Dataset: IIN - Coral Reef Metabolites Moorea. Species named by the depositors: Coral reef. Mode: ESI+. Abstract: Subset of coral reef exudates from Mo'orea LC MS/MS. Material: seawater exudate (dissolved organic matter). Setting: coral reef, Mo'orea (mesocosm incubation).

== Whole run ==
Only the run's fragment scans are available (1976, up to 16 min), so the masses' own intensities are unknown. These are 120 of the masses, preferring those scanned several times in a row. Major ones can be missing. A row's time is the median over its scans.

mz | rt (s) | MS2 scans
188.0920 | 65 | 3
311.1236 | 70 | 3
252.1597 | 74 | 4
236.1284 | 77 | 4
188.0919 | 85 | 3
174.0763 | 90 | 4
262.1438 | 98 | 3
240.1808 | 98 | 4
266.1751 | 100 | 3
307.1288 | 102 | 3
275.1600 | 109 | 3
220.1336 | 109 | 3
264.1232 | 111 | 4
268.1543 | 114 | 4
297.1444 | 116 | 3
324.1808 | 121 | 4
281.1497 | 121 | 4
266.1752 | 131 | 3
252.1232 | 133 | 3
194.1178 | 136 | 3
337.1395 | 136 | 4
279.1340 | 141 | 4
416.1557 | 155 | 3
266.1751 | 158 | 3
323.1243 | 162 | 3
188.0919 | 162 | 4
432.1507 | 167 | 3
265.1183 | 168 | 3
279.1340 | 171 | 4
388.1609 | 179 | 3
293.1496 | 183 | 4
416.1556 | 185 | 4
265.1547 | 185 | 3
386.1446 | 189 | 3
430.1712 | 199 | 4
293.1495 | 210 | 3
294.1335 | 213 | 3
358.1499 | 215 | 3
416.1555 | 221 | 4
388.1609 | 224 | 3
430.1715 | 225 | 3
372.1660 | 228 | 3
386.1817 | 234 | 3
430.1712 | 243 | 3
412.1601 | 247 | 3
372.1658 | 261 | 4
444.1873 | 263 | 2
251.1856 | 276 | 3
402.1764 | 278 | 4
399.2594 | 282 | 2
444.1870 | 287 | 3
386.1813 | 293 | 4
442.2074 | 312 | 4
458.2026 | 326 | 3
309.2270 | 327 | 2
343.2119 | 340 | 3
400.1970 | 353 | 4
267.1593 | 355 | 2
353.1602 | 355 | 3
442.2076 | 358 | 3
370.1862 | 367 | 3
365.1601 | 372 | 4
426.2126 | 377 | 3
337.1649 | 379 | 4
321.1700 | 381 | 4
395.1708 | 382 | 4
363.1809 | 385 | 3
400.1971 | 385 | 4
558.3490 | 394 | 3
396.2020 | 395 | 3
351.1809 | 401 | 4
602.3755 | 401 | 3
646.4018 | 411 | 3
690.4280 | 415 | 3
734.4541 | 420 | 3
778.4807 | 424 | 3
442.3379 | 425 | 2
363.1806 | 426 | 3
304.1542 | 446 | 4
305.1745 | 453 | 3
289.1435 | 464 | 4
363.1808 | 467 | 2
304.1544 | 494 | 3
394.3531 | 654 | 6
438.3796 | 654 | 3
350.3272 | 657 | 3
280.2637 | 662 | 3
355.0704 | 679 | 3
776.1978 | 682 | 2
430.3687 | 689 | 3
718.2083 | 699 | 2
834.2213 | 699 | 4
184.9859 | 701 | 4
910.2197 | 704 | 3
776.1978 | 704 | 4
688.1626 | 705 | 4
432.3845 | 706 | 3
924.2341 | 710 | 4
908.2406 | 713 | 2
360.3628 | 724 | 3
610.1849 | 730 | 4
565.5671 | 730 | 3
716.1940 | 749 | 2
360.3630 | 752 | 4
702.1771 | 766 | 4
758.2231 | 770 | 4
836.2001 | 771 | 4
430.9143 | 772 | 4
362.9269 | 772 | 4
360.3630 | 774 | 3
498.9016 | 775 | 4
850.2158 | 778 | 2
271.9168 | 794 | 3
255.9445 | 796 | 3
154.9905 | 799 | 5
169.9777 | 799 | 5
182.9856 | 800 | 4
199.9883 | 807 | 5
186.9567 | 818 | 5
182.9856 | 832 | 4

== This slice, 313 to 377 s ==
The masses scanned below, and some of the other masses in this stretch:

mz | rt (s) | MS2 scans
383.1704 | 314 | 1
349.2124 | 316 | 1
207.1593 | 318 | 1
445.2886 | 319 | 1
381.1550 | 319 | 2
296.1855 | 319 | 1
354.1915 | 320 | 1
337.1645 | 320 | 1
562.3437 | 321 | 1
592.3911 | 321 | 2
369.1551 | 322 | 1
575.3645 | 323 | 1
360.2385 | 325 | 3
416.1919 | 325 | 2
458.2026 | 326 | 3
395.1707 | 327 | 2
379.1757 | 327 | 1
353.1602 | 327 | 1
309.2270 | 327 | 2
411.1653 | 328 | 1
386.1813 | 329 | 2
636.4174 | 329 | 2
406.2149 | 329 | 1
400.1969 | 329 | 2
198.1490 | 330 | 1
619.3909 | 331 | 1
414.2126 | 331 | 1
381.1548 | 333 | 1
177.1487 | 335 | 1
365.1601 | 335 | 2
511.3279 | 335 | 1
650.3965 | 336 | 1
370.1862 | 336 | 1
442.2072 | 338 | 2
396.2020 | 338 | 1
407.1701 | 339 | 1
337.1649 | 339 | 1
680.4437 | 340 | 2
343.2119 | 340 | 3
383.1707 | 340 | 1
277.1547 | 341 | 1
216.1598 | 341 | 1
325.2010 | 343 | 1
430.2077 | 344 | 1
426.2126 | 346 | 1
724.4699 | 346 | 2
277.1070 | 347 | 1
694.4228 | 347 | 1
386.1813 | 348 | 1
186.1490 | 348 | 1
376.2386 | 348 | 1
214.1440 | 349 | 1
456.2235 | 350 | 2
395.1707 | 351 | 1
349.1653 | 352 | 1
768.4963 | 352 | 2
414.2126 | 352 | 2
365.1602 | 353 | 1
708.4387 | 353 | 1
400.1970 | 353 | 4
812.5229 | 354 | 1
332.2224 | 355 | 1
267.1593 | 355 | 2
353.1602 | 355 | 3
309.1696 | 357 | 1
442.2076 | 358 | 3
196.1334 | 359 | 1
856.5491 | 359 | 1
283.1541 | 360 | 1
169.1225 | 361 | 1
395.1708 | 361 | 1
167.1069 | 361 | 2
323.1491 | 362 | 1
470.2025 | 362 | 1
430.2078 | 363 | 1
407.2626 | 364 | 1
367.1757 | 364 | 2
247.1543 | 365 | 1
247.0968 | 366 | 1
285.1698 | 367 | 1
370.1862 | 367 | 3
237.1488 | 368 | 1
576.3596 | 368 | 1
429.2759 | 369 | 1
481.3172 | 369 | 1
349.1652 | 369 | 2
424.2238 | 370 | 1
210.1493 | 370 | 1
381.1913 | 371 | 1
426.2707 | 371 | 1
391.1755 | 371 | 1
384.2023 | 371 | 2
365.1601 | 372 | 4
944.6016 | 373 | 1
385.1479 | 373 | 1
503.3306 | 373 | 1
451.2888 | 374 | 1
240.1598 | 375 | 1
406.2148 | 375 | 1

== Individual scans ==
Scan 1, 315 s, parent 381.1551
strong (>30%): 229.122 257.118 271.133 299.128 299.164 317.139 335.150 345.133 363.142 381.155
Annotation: Ion C19H25O8+, likely [M+H]+ of C19H24O8; structure open.
Peak assignments: 229.122 C15H17O2+ | 257.118 C16H17O3+ | 271.133 C17H19O3+ | 299.128 C18H19O4+ | 317.139 C18H21O5+ (CH2O2 + H2O lost) | 335.150 C18H23O6+ (CH2O2 lost) | 345.133 C19H21O6+ (2 H2O lost) | 381.155 C19H25O8+ (precursor)

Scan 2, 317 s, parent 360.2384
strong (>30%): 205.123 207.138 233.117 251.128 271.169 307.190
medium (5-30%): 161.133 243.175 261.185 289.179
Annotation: Ion C18H34NO6+, likely [M+NH4]+ of C18H30O6; structure open.
Peak assignments: 161.133 C12H17+ | 243.175 C17H23O+ | 261.185 C17H25O2+ | 271.169 C18H23O2+ | 289.179 C18H25O3+ | 307.190 C18H27O4+ (2 H2O + NH3 lost)

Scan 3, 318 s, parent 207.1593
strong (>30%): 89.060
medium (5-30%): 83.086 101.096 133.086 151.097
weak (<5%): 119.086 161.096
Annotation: [M+H]+ of C10H22O4: Triethylene glycol monobutyl ether, CCCCOCCOCCOCCO. Likely class: Organooxygen compounds.
Possible structures for C10H22O4 [M+H]+ (probability): 95% Triethylene glycol monobutyl ether, CCCCOCCOCCOCCO | 5% something else
Peak assignments: 83.086 C6H11+ | 89.060 C4H9O2+ (*CCOCCO) | 101.096 C6H13O+ (*CCOCCCC) | 119.086 C9H11+ | 133.086 C6H13O3+ (*CCOCCOCCO) | 151.097 C6H15O4+ (*OCCOCCOCCO)

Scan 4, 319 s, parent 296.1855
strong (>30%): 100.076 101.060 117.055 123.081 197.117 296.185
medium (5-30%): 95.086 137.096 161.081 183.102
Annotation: Composition C16H26NO4+; not identified further.
Peak assignments: 95.086 C7H11+ | 100.076 C5H10NO+ | 101.060 C5H9O2+ | 117.055 C5H9O3+ | 123.081 C8H11O+ | 137.096 C9H13O+ | 161.081 C7H13O4+ | 183.102 C10H15O3+ | 197.117 C11H17O3+ (C5H9NO lost) | 296.185 C16H26NO4+ (precursor)

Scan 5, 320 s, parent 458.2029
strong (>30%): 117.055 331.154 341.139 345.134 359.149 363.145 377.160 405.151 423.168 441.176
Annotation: Composition C21H32NO10+; not identified further.
Peak assignments: 117.055 C5H9O3+ | 331.154 C19H23O5+ | 341.139 C20H21O5+ | 345.134 C19H21O6+ | 359.149 C20H23O6+ | 363.145 C19H23O7+ | 377.160 C20H25O7+ | 441.176 C21H29O10+ (NH3 lost)

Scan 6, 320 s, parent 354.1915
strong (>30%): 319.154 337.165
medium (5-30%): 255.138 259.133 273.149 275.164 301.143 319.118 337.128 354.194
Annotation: Composition C18H28NO6+; not identified further.
Peak assignments: 255.138 C17H19O2+ | 259.133 C16H19O3+ | 273.149 C17H21O3+ | 275.164 C17H23O3+ (CH5NO3 lost) | 301.143 C18H21O4+ (2 H2O + NH3 lost) | 319.154 C18H23O5+ (H2O + NH3 lost) | 337.165 C18H25O6+ (NH3 lost) | 354.194 C18H28NO6+ (precursor)

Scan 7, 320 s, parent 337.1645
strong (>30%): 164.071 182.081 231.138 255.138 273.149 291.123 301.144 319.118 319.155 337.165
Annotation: Composition C18H25O6+; not identified further.
Peak assignments: 231.138 C15H19O2+ | 255.138 C17H19O2+ | 273.149 C17H21O3+ (CH2O2 + H2O lost) | 291.123 C16H19O5+ (C2H6O lost) | 301.144 C18H21O4+ (2 H2O lost) | 319.155 C18H23O5+ (H2O lost) | 337.165 C18H25O6+ (precursor)

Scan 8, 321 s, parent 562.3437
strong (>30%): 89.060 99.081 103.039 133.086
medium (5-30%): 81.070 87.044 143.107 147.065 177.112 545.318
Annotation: Ion C24H52NO13+, likely [M+NH4]+ of C24H48O13; structure open.
Peak assignments: 81.070 C6H9+ | 87.044 C4H7O2+ | 89.060 C4H9O2+ | 99.081 C6H11O+ | 103.039 C4H7O3+ | 133.086 C6H13O3+ | 143.107 C8H15O2+ | 147.065 C6H11O4+ | 177.112 C8H17O4+ | 545.318 C24H49O13+ (NH3 lost)

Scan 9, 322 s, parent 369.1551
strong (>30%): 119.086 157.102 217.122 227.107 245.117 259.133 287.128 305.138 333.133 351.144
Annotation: Composition C18H25O8+; not identified further.
Peak assignments: 119.086 C9H11+ | 157.102 C12H13+ | 217.122 C14H17O2+ | 227.107 C15H15O2+ | 245.117 C15H17O3+ | 259.133 C16H19O3+ | 287.128 C17H19O4+ | 305.138 C17H21O5+ (CH2O2 + H2O lost) | 333.133 C18H21O6+ (2 H2O lost) | 351.144 C18H23O7+ (H2O lost)

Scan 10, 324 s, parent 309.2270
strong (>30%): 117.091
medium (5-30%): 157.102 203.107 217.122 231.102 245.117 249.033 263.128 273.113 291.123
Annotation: Ion C15H33O6+, likely [M+H]+ of C15H32O6; structure open.

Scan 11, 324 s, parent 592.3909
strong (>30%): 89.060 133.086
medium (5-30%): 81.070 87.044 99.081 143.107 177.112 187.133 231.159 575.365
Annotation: Ion C26H58NO13+, likely [M+NH4]+ of C26H54O13; structure open. Likely class: Organooxygen compounds.
Peak assignments: 81.070 C6H9+ | 87.044 C4H7O2+ | 89.060 C4H9O2+ | 99.081 C6H11O+ | 133.086 C6H13O3+ | 143.107 C8H15O2+ | 177.112 C8H17O4+ | 187.133 C10H19O3+ | 231.159 C12H23O4+ | 575.365 C26H55O13+ (NH3 lost)

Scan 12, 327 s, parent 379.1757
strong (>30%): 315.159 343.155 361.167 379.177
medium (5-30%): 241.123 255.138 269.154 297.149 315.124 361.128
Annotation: Ion C20H27O7+, likely [M+H]+ of C20H26O7; structure open.
Peak assignments: 241.123 C16H17O2+ | 255.138 C17H19O2+ | 269.154 C18H21O2+ | 297.149 C19H21O3+ | 315.124 C18H19O5+ | 315.159 C19H23O4+ (CH2O2 + H2O lost) | 343.155 C20H23O5+ (2 H2O lost) | 361.167 C20H25O6+ (H2O lost) | 379.177 C20H27O7+ (precursor)

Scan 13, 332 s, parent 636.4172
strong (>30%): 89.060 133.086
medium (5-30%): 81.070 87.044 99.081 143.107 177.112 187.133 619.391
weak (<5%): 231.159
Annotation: Ion C28H62NO14+, likely [M+NH4]+ of C28H58O14; structure open.
Peak assignments: 81.070 C6H9+ | 87.044 C4H7O2+ | 89.060 C4H9O2+ | 99.081 C6H11O+ | 133.086 C6H13O3+ | 143.107 C8H15O2+ | 177.112 C8H17O4+ | 187.133 C10H19O3+ | 231.159 C12H23O4+ | 619.391 C28H59O14+ (NH3 lost)

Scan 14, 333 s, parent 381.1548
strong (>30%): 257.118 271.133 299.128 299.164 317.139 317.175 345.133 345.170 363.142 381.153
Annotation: Ion C19H25O8+, likely [M+H]+ of C19H24O8; structure open.
Peak assignments: 257.118 C16H17O3+ | 271.133 C17H19O3+ | 299.128 C18H19O4+ | 317.139 C18H21O5+ (CH2O2 + H2O lost) | 345.133 C19H21O6+ (2 H2O lost) | 381.153 C19H25O8+ (precursor)

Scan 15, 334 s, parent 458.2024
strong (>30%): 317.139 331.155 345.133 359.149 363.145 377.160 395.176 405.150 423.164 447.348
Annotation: Ion C21H32NO10+, likely [M+NH4]+ of C21H28O10; structure open.
Peak assignments: 317.139 C18H21O5+ | 331.155 C19H23O5+ | 345.133 C19H21O6+ | 359.149 C20H23O6+ | 363.145 C19H23O7+ | 377.160 C20H25O7+ | 423.164 C21H27O9+ (H2O + NH3 lost)

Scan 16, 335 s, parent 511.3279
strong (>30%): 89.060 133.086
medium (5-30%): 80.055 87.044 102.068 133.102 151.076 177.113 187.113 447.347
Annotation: Formula candidates: C28H47O8+, score 0.66. If C28H47O8+: fragment formulas: 187.113 C13H15O+, 151.076 C9H11O2+, 133.102 C10H13+, 87.044 C4H7O2+.

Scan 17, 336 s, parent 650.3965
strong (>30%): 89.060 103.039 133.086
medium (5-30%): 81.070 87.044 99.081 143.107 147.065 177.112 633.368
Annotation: Ion C28H60NO15+, likely [M+NH4]+ of C28H56O15; structure open.
Peak assignments: 81.070 C6H9+ | 87.044 C4H7O2+ | 89.060 C4H9O2+ | 99.081 C6H11O+ | 103.039 C4H7O3+ | 133.086 C6H13O3+ | 143.107 C8H15O2+ | 147.065 C6H11O4+ | 177.112 C8H17O4+ | 633.368 C28H57O15+ (NH3 lost)

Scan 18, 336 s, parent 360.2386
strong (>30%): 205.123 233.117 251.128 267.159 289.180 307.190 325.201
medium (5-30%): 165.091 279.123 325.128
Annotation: Ion C18H34NO6+, likely [M+NH4]+ of C18H30O6; structure open.
Peak assignments: 165.091 C10H13O2+ | 267.159 C15H23O4+ | 289.180 C18H25O3+ | 307.190 C18H27O4+ (2 H2O + NH3 lost) | 325.201 C18H29O5+ (H2O + NH3 lost)

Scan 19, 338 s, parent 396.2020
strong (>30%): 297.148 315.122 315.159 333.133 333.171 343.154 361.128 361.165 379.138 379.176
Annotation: Ion C20H30NO7+, likely [M+NH4]+ of C20H26O7; structure open.
Peak assignments: 297.148 C19H21O3+ | 315.122 C18H19O5+ | 315.159 C19H23O4+ | 333.133 C18H21O6+ | 333.171 C19H25O5+ (CH5NO2 lost) | 343.154 C20H23O5+ (2 H2O + NH3 lost) | 361.165 C20H25O6+ (H2O + NH3 lost) | 379.176 C20H27O7+ (NH3 lost)

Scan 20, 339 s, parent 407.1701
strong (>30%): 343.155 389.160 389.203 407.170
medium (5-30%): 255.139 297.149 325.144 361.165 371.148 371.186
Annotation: Composition C21H27O8+; not identified further.
Peak assignments: 255.139 C17H19O2+ | 297.149 C19H21O3+ | 325.144 C20H21O4+ | 343.155 C20H23O5+ (CH2O2 + H2O lost) | 361.165 C20H25O6+ (CH2O2 lost) | 371.148 C21H23O6+ (2 H2O lost) | 389.160 C21H25O7+ (H2O lost) | 407.170 C21H27O8+ (precursor)

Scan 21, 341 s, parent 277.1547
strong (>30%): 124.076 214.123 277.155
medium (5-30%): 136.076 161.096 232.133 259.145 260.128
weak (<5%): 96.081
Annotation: Composition C15H21N2O3+; not identified further.
Peak assignments: 96.081 C6H10N+ | 124.076 C7H10NO+ | 136.076 C8H10NO+ | 161.096 C11H13O+ | 214.123 C14H16NO+ (CH5NO2 lost) | 232.133 C14H18NO2+ (CH3NO lost) | 259.145 C15H19N2O2+ (H2O lost) | 260.128 C15H18NO3+ (NH3 lost) | 277.155 C15H21N2O3+ (precursor)

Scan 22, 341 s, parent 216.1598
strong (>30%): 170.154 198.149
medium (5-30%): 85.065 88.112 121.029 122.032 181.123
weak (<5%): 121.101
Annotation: Ion C11H22NO3+, likely [M+H]+ of C11H21NO3; structure open. Likely class: Fatty Acyls.
Possible structures for C11H21NO3 [M+H]+ (probability): 39% 6-oxo-6-(pentylamino)hexanoic acid, CCCCCNC(=O)CCCCC(=O)O | 19% 6-(3-methylbutylamino)-6-oxohexanoic acid, CC(C)CCNC(=O)CCCCC(=O)O | 9% 6-(2-methylbutylamino)-6-oxohexanoic acid, CCC(C)CNC(=O)CCCCC(=O)O | 33% something else
Peak assignments: 85.065 C5H9O+ | 88.112 C5H14N+ | 121.101 C9H13+ | 170.154 C10H20NO+ (CH2O2 lost) | 181.123 C11H17O2+ (H2O + NH3 lost) | 198.149 C11H20NO2+ (H2O lost)

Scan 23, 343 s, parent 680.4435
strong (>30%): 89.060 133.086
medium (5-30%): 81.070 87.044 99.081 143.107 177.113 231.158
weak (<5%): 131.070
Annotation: [M+NH4]+ of C30H62O15; a weak lead is OCCOCCOCCOCCOCCOCCOCCCCOCCOCCOCCOCCOCCOCCOCCO or something close to it. Likely class: Organooxygen compounds.
Peak assignments: 81.070 C6H9+ | 87.044 C4H7O2+ | 89.060 C4H9O2+ | 99.081 C6H11O+ | 131.070 C6H11O3+ | 133.086 C6H13O3+ | 143.107 C8H15O2+ | 177.113 C8H17O4+

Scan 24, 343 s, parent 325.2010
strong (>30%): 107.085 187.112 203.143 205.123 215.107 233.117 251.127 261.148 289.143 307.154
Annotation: Tentative composition C18H29O5+.
Peak assignments: 107.085 C8H11+ | 203.143 C14H19O+ | 205.123 C13H17O2+ | 251.127 C14H19O4+ (C4H10O lost) | 261.148 C16H21O3+

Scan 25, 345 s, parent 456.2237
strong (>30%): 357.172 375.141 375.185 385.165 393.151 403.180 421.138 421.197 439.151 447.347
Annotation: Ion C22H34NO9+, likely [M+NH4]+ of C22H30O9; structure open.

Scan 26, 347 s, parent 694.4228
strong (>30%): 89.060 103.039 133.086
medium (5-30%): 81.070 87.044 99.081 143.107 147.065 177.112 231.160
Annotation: Ion C30H64NO16+, likely [M+NH4]+ of C30H60O16; structure open.
Peak assignments: 81.070 C6H9+ | 87.044 C4H7O2+ | 89.060 C4H9O2+ | 99.081 C6H11O+ | 103.039 C4H7O3+ | 133.086 C6H13O3+ | 143.107 C8H15O2+ | 147.065 C6H11O4+ | 177.112 C8H17O4+ | 231.160 C12H23O4+

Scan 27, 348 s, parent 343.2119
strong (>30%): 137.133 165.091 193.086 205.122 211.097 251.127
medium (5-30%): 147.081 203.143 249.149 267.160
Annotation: Ion C18H31O6+, likely [M+H]+ of C18H30O6; structure open.
Peak assignments: 137.133 C10H17+ | 147.081 C10H11O+ | 165.091 C10H13O2+ | 211.097 C11H15O4+ | 249.149 C15H21O3+ | 267.160 C15H23O4+ (C3H8O2 lost)

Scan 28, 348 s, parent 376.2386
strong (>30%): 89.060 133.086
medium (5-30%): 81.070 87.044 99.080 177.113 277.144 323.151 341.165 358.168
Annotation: Low-mass fragments fit 133.086 C6H13O3+, 99.080 C6H11O+, 89.060 C4H9O2+, 87.044 C4H7O2+, 81.070 C6H9+. Commonly read as 133.086 (polyethylene glycol unit), 89.060 (polyethylene glycol unit), though other structures fit.

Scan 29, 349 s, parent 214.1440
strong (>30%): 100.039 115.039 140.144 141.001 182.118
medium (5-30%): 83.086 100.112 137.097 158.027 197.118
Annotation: Tentatively methyl 4-(cyclohexylamino)-4-oxobutanoate, COC(=O)CCC(=O)NC1CCCCC1 (C11H19NO3, [M+H]+).
Possible structures for C11H19NO3 [M+H]+ (probability): 52% methyl 4-(cyclohexylamino)-4-oxobutanoate, COC(=O)CCC(=O)NC1CCCCC1 | 48% something else
Peak assignments: 83.086 C6H11+ | 100.039 C4H6NO2+ | 100.112 C6H14N+ | 115.039 C5H7O3+ (C6H13N lost) | 137.097 C9H13O+ (C2H7NO2 lost) | 140.144 C9H18N+ (C2H2O3 lost) | 182.118 C10H16NO2+ (CH4O lost) | 197.118 C11H17O3+ (NH3 lost)

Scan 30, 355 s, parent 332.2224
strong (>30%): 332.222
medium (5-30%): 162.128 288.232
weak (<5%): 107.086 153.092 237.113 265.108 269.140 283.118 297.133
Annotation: Precursor loses CO2 to 288.232. Low-mass fragments fit 162.128 C11H16N+, 153.092 C9H13O2+, 107.086 C8H11+. Formula candidates: C20H30NO3+, score 0.35.

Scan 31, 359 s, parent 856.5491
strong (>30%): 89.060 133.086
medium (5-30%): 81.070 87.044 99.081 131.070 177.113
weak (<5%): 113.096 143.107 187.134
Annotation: Tentative composition C38H82NO19+. Likely class: Organooxygen compounds.
Possible structures for C38H78O19 [M+NH4]+ (probability): 8% CCC(CO)(COCCOCCOCCOCCOCCOCCOCCOCCO)COCCOCCOCCOCCOCCOCCOCCOCCO (in silico) | 4% OCCOCCOCCOCCOCCOCCOCCOCCOCCCCOCCOCCOCCOCCOCCOCCOCCOCCOCCO | 88% something else
Peak assignments: 81.070 C6H9+ | 87.044 C4H7O2+ | 89.060 C4H9O2+ | 99.081 C6H11O+ | 113.096 C7H13O+ | 131.070 C6H11O3+ | 133.086 C6H13O3+ | 143.107 C8H15O2+ | 177.113 C8H17O4+ | 187.134 C10H19O3+

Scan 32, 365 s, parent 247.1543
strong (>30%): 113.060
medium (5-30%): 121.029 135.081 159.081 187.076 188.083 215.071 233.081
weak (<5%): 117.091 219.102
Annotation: Ion C12H23O5+, likely [M+H]+ of C12H22O5; structure open.
Peak assignments: 113.060 C6H9O2+ | 117.091 C6H13O2+ | 121.029 C7H5O2+ | 135.081 C9H11O+ | 159.081 C11H11O+

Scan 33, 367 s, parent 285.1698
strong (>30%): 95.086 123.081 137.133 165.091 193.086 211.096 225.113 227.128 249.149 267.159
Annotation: Composition C15H25O5+; not identified further.
Peak assignments: 95.086 C7H11+ | 123.081 C8H11O+ | 137.133 C10H17+ | 165.091 C10H13O2+ | 211.096 C11H15O4+ (C4H10O lost) | 225.113 C12H17O4+ (C3H8O lost) | 227.128 C12H19O4+ (C3H6O lost) | 249.149 C15H21O3+ (2 H2O lost) | 267.159 C15H23O4+ (H2O lost)

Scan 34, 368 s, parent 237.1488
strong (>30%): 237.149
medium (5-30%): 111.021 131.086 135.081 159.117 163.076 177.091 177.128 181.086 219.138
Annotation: Ion C14H21O3+, likely [M+H]+ of C14H20O3; structure open.
Peak assignments: 131.086 C10H11+ | 135.081 C9H11O+ | 159.117 C12H15+ (C2H6O3 lost) | 163.076 C10H11O2+ (C4H10O lost) | 177.091 C11H13O2+ (C3H8O lost) | 177.128 C12H17O+ (C2H4O2 lost) | 181.086 C10H13O3+ (C4H8 lost) | 219.138 C14H19O2+ (H2O lost) | 237.149 C14H21O3+ (precursor)

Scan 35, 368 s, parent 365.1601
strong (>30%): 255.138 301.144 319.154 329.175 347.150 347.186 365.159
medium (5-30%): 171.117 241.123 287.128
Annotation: Ion C19H25O7+, likely [M+H]+ of C19H24O7; structure open.
Peak assignments: 171.117 C13H15+ | 241.123 C16H17O2+ | 255.138 C17H19O2+ | 287.128 C17H19O4+ (C2H6O3 lost) | 301.144 C18H21O4+ (CH2O2 + H2O lost) | 319.154 C18H23O5+ (CH2O2 lost) | 347.150 C19H23O6+ (H2O lost) | 365.159 C19H25O7+ (precursor)

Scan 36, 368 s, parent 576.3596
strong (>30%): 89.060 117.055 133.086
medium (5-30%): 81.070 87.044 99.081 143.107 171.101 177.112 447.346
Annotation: Ion C25H54NO13+, likely [M+NH4]+ of C25H50O13; structure open.
Peak assignments: 81.070 C6H9+ | 87.044 C4H7O2+ | 89.060 C4H9O2+ | 99.081 C6H11O+ | 117.055 C5H9O3+ | 133.086 C6H13O3+ | 143.107 C8H15O2+ | 171.101 C9H15O3+ | 177.112 C8H17O4+

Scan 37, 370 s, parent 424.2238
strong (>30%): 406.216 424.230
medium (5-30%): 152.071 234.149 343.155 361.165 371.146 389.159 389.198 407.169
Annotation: Low-mass fragments fit 152.071 C8H10NO2+.

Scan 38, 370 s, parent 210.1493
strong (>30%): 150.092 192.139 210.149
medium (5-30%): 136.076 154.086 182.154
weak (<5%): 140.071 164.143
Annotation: Ion C12H20NO2+, likely [M+H]+ of C12H19NO2; structure open.
Peak assignments: 136.076 C8H10NO+ (C4H10O lost) | 140.071 C7H10NO2+ (C5H10 lost) | 150.092 C9H12NO+ (C3H8O lost) | 154.086 C8H12NO2+ (C4H8 lost) | 164.143 C11H18N+ (CH2O2 lost) | 182.154 C11H20NO+ (CO lost) | 192.139 C12H18NO+ (H2O lost) | 210.149 C12H20NO2+ (precursor)

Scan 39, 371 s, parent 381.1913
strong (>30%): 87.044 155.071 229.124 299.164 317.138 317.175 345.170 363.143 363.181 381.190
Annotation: Ion C20H29O7+, likely [M+H]+ of C20H28O7; structure open.
Peak assignments: 87.044 C4H7O2+ | 155.071 C8H11O3+ | 229.124 C15H17O2+ | 299.164 C19H23O3+ | 317.138 C18H21O5+ | 317.175 C19H25O4+ (CH2O2 + H2O lost) | 345.170 C20H25O5+ (2 H2O lost) | 363.181 C20H27O6+ (H2O lost) | 381.190 C20H29O7+ (precursor)

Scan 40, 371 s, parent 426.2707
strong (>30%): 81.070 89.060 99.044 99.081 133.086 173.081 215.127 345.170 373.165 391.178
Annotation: Ion C19H40NO9+, likely [M+NH4]+ of C19H36O9; structure open.

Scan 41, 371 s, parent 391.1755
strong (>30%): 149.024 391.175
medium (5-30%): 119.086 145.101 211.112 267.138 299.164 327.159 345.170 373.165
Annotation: Composition C21H27O7+; not identified further.
Peak assignments: 119.086 C9H11+ | 145.101 C11H13+ | 149.024 C8H5O3+ | 211.112 C15H15O+ | 267.138 C18H19O2+ | 299.164 C19H23O3+ (C2H4O4 lost) | 327.159 C20H23O4+ (CH2O2 + H2O lost) | 345.170 C20H25O5+ (CH2O2 lost) | 373.165 C21H25O6+ (H2O lost) | 391.175 C21H27O7+ (precursor)

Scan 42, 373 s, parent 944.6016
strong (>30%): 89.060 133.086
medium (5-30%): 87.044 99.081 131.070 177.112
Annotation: Tentative composition C42H90NO21+.
Peak assignments: 87.044 C4H7O2+ | 89.060 C4H9O2+ | 99.081 C6H11O+ | 131.070 C6H11O3+ | 133.086 C6H13O3+ | 177.112 C8H17O4+

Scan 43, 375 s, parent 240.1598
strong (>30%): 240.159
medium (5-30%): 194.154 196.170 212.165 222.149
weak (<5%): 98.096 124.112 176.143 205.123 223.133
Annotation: Composition C13H22NO3+; not identified further.
Peak assignments: 98.096 C6H12N+ | 124.112 C8H14N+ | 176.143 C12H18N+ (CH2O2 + H2O lost) | 194.154 C12H20NO+ (CH2O2 lost) | 196.170 C12H22NO+ (CO2 lost) | 205.123 C13H17O2+ (H2O + NH3 lost) | 212.165 C12H22NO2+ (CO lost) | 222.149 C13H20NO2+ (H2O lost) | 223.133 C13H19O3+ (NH3 lost) | 240.159 C13H22NO3+ (precursor)

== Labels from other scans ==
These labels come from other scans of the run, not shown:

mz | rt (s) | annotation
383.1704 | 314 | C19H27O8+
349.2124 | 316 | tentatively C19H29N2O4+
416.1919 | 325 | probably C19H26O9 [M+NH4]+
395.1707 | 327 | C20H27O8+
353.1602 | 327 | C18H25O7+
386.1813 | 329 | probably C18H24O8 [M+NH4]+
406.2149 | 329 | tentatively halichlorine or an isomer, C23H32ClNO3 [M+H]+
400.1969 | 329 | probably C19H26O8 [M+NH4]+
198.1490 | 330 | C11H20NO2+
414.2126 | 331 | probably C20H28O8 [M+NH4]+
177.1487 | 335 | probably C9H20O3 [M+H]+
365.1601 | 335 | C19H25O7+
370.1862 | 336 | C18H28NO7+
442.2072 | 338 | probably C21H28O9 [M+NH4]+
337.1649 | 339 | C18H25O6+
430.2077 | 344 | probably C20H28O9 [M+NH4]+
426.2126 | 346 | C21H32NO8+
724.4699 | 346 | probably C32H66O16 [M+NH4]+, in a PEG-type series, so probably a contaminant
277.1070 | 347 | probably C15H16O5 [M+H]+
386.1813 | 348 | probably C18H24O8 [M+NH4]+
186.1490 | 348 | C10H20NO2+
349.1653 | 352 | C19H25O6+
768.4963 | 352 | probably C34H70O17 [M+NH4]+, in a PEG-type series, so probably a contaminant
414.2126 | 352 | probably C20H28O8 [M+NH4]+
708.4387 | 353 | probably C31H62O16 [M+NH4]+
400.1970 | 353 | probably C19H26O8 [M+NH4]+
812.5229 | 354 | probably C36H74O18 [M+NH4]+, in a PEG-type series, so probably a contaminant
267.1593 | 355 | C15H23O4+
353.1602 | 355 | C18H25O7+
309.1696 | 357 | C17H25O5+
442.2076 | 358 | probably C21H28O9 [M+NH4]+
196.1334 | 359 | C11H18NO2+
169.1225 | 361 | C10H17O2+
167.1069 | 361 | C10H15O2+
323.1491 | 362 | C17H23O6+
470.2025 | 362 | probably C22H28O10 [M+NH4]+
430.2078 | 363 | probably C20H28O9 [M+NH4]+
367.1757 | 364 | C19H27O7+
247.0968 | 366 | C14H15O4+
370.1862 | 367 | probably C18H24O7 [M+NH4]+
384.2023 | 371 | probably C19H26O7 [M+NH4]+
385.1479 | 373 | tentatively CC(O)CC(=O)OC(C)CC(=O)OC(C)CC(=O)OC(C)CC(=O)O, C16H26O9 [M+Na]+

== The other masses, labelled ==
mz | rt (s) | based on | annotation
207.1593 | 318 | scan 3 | Triethylene glycol monobutyl ether, C10H22O4 [M+H]+, usually a lab contaminant
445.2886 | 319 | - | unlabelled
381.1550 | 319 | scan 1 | probably C19H24O8 [M+H]+
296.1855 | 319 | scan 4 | C16H26NO4+
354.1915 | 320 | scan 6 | C18H28NO6+
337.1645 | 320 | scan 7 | C18H25O6+
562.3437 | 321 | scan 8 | probably C24H48O13 [M+NH4]+
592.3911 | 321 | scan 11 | probably C26H54O13 [M+NH4]+, in a PEG-type series, so probably a contaminant
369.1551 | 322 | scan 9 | C18H25O8+
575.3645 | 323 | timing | probably [M+H]+ of the molecule that gives 592.3911 (C26H54O13), in a PEG-type series, so probably a contaminant
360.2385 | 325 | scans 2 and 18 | probably C18H30O6 [M+NH4]+
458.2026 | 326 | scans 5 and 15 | probably C21H28O10 [M+NH4]+
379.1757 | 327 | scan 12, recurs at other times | probably C20H26O7 [M+H]+ (perhaps background, or a peak's tail)
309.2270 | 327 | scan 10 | probably C15H32O6 [M+H]+
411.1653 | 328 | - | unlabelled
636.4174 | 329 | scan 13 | probably C28H58O14 [M+NH4]+, in a PEG-type series, so probably a contaminant
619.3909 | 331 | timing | probably [M+H]+ of the molecule that gives 636.4174 (C28H58O14), in a PEG-type series, so probably a contaminant
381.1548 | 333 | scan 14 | probably C19H24O8 [M+H]+
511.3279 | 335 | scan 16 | unlabelled
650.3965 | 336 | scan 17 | probably C28H56O15 [M+NH4]+
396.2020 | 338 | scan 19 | probably C20H26O7 [M+NH4]+
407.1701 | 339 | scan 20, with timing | probably [M+H-H2O]+ of the molecule that gives 442.2072 (C21H28O9)
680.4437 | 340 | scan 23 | tentatively OCCOCCOCCOCCOCCOCCOCCCCOCCOCCOCCOCCOCCOCCOCCO or an isomer, C30H62O15 [M+NH4]+, usually a lab contaminant
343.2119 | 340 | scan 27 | probably C18H30O6 [M+H]+
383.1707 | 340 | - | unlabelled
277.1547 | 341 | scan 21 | C15H21N2O3+
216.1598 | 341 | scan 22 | probably C11H21NO3 [M+H]+
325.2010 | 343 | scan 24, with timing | probably [M+H-H2O]+ of the molecule that gives 343.2119 (C18H30O6)
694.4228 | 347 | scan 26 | probably C30H60O16 [M+NH4]+
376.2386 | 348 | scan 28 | unlabelled
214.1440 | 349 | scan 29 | tentatively methyl 4-(cyclohexylamino)-4-oxobutanoate, C11H19NO3 [M+H]+
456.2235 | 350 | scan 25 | probably C22H30O9 [M+NH4]+
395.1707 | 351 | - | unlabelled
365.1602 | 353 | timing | probably [M+H-H2O]+ of the molecule that gives 400.1970 (C19H26O8)
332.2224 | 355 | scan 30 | unlabelled
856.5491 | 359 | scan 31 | tentatively C38H82NO19+, in a PEG-type series, so probably a contaminant
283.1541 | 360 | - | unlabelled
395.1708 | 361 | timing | probably [M+H-H2O]+ of the molecule that gives 430.2078 (C20H28O9)
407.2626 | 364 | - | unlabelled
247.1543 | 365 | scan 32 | probably C12H22O5 [M+H]+
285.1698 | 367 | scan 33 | C15H25O5+
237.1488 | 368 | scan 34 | probably C14H20O3 [M+H]+
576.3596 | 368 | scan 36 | probably C25H50O13 [M+NH4]+
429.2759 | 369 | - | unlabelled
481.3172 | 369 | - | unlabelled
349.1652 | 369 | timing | probably [M+H-H2O]+ of the molecule that gives 384.2023 (C19H26O7)
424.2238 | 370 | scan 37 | unlabelled
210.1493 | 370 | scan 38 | probably C12H19NO2 [M+H]+
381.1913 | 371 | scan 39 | probably C20H28O7 [M+H]+
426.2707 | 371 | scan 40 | probably C19H36O9 [M+NH4]+, in a PEG-type series, so probably a contaminant
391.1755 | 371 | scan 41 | C21H27O7+
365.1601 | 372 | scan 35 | probably C19H24O7 [M+H]+
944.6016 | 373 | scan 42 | tentatively C42H90NO21+
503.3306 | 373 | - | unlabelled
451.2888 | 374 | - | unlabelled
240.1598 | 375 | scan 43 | C13H22NO3+
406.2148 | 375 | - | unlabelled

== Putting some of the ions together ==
- At 321 s, 2 masses probably come from one molecule, C26H54O13, in a PEG-type series, so probably a contaminant: 592.3911 [M+NH4]+ and 575.3645 [M+H]+.
- At 329 s, 2 masses probably come from one molecule, C28H58O14, in a PEG-type series, so probably a contaminant: 636.4174 [M+NH4]+ and 619.3909 [M+H]+.
- At 338 s, 2 masses probably come from one molecule, C21H28O9: 442.2072 [M+NH4]+ and 407.1701 [M+H-H2O]+.
- At 340 s, 2 masses probably come from one molecule, C18H30O6: 343.2119 [M+H]+ and 325.2010 [M+H-H2O]+.
- At 353 s, 2 masses probably come from one molecule, C19H26O8: 400.1970 [M+NH4]+ and 365.1602 [M+H-H2O]+.
- At 363 s, 2 masses probably come from one molecule, C20H28O9: 430.2078 [M+NH4]+ and 395.1708 [M+H-H2O]+.
- At 371 s, 2 masses probably come from one molecule, C19H26O7: 384.2023 [M+NH4]+ and 349.1652 [M+H-H2O]+.